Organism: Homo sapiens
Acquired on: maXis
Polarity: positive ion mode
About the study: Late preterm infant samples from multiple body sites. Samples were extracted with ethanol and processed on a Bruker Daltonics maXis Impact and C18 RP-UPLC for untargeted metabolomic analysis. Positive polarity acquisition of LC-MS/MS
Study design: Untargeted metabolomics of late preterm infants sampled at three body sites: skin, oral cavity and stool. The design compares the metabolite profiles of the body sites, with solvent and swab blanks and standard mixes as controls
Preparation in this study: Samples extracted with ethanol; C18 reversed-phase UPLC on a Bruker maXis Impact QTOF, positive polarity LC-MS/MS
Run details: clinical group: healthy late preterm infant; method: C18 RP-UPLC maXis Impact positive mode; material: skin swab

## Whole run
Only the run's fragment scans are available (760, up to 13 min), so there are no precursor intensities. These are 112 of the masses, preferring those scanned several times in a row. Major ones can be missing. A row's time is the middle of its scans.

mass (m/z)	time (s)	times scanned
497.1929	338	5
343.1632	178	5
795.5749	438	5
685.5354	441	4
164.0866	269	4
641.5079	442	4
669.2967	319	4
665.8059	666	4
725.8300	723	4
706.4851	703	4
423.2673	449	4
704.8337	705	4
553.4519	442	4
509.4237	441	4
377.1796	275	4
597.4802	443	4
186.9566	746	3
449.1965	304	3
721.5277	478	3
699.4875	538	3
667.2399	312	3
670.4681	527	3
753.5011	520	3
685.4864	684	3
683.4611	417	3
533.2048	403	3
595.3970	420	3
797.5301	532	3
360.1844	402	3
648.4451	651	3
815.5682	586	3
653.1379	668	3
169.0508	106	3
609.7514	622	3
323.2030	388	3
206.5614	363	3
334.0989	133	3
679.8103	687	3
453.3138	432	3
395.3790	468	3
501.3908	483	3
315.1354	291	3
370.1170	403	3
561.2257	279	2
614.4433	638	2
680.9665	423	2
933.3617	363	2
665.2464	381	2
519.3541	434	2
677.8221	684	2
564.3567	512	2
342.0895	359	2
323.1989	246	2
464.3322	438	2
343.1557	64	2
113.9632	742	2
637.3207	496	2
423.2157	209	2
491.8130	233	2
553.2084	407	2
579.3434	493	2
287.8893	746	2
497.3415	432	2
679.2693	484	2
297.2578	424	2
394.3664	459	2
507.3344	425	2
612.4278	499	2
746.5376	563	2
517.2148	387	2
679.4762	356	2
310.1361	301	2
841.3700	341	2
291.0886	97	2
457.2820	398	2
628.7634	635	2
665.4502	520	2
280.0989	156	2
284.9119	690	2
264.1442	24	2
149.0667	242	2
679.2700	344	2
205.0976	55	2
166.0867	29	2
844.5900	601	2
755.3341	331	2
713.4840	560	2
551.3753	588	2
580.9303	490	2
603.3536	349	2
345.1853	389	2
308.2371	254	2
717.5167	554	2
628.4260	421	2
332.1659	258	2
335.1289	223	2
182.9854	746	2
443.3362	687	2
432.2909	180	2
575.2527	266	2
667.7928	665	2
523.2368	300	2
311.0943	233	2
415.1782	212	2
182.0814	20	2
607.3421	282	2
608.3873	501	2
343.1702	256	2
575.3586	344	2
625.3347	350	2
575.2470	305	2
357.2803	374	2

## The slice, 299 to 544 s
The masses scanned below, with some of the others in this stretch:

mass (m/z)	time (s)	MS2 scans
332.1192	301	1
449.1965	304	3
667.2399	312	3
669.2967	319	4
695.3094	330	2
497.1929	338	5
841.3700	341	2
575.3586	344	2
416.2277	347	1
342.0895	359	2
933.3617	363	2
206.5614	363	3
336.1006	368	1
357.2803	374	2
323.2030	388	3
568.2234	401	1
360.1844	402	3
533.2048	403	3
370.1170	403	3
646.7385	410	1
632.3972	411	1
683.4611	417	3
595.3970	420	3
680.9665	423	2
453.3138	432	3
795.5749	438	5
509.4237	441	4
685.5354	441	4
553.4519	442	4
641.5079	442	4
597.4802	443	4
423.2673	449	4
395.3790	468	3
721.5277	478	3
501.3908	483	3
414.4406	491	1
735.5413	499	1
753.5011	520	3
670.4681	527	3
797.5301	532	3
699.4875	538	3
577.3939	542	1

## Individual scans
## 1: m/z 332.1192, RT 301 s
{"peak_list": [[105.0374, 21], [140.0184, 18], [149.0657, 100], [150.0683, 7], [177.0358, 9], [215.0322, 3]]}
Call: No annotation.

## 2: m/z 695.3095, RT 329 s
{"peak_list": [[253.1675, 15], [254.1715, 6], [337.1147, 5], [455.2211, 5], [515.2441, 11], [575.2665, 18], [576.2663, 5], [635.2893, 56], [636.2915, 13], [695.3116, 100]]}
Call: Losses from the precursor: C2H4O2 to 635.2893, C6H12O6 to 515.2441.

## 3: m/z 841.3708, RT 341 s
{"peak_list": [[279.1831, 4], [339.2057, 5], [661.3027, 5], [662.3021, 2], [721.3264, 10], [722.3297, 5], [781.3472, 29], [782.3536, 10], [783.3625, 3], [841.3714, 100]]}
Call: Losses from the precursor: C2H4O2 to 781.3472, C6H12O6 to 661.3027.

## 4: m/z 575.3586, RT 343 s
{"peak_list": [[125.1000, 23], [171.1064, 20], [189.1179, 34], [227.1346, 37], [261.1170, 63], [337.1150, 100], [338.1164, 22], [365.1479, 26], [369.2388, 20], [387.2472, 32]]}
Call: Not annotated.

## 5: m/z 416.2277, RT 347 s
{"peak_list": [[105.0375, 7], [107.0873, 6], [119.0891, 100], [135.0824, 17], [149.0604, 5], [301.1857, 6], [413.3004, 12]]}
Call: Tentative composition C23H31N2O5+. What was isolated is the M+1 isotope of that ion.

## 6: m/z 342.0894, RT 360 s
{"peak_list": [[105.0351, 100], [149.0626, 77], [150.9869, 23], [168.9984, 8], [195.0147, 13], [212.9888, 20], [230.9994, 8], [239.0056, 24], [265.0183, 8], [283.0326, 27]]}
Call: Formula candidates: C17H16N3O3S+ 0.15.

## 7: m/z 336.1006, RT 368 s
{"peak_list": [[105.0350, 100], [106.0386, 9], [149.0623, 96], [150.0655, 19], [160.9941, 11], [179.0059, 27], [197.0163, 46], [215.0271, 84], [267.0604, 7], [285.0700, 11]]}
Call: Formula candidates: C15H18N3O4S+ 0.65. If right, neutral C15H17N3O4S, [M+H]+. Assuming C15H18N3O4S+: fragments: 215.0271 C11H7N2OS+, 149.0623 C6H13O2S+, 105.0350 C7H5O+.

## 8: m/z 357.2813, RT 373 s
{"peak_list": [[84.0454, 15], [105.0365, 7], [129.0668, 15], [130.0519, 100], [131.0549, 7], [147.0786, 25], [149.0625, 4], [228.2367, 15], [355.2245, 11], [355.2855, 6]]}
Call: Losses from the precursor: C5H7NO3 to 228.2367. Fragments with one fitting formula: 84.0454 C4H6NO+. Often a marker: 84.0454 (glutamate or glutamine fragment); isomers are possible.

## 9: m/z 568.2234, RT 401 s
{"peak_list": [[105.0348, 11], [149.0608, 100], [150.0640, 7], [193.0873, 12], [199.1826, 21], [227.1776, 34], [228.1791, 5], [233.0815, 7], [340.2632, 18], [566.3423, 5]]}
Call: Likely formula C30H30O10 ([M+NH4]+, ion C30H34NO10+). This scan alone may not settle the call. (p = 0.88).
Peak formulas, by exact mass:
233.0815: C13H13O4+
227.1776: C17H23+
193.0873: C11H13O3+
149.0608: C9H9O2+
105.0348: C7H5O+
Possible structures for C30H30O10 [M+NH4]+ (probability):
O=C(OCCOCCOC(=O)c1ccccc1C(=O)OCCOCCOC(=O)c1ccccc1)c1ccccc1 (in silico), p=0.16
none of these, p=0.84

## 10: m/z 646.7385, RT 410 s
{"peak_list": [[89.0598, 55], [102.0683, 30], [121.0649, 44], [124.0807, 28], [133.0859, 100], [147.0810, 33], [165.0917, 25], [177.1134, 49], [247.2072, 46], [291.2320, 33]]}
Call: Fragments with one fitting formula: 89.0598 C4H9O2+. Often a marker: 89.0598 (polyethylene glycol unit); isomers are possible.

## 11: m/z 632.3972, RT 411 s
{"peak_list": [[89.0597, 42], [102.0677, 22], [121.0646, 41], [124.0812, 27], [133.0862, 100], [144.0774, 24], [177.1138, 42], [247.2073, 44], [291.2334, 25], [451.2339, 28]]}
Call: Fragments with one fitting formula: 89.0597 C4H9O2+. Often a marker: 89.0597 (polyethylene glycol unit); isomers are possible.

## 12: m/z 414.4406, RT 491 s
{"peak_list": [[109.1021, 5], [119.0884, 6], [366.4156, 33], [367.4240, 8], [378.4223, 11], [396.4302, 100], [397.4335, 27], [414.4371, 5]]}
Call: Losses from the precursor: H2O to 396.4302, 2 H2O to 378.4223. Fragments with one fitting formula: 109.1021 C8H13+.

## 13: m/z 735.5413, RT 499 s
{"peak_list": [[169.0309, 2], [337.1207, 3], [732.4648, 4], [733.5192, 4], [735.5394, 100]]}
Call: Tentative composition C47H75O4S+.

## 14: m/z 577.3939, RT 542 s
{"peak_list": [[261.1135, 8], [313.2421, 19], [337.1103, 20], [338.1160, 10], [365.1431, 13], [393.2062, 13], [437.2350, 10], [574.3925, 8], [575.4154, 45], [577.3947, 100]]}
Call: Tentative composition C28H58NaO10+.

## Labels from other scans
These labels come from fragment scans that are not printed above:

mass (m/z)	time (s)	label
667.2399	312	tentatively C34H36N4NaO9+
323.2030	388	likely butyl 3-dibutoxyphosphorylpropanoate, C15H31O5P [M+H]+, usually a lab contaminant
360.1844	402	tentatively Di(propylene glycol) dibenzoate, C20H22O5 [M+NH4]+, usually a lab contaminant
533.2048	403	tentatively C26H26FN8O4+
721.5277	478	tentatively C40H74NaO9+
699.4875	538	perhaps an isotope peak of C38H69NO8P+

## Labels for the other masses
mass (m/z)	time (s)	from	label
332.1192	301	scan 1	no label
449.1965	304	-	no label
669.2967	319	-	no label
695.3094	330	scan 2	no label
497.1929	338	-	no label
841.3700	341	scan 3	no label
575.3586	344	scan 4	no label
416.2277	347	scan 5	perhaps an isotope peak of C23H31N2O5+
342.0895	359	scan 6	no label
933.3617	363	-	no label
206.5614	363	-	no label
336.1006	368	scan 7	no label
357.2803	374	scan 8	no label
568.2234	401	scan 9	probably C30H30O10 [M+NH4]+
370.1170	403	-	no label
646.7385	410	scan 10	no label
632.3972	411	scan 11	no label
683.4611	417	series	likely a PEG-type polymer or detergent, in a series with steps of C2H4O
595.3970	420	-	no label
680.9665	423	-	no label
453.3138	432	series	likely a PEG-type polymer or detergent, in a series with steps of C2H4O
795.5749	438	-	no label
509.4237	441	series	likely a PEG-type polymer or detergent, in a series with steps of C2H4O
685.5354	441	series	likely a PEG-type polymer or detergent, in a series with steps of C2H4O
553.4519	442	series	likely a PEG-type polymer or detergent, in a series with steps of C2H4O
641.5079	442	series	likely a PEG-type polymer or detergent, in a series with steps of C2H4O
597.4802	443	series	likely a PEG-type polymer or detergent, in a series with steps of C2H4O
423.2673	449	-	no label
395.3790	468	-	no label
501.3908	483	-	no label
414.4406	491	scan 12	no label
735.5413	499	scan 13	tentatively C47H75O4S+
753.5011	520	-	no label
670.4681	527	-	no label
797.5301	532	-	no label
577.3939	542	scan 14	tentatively C28H58NaO10+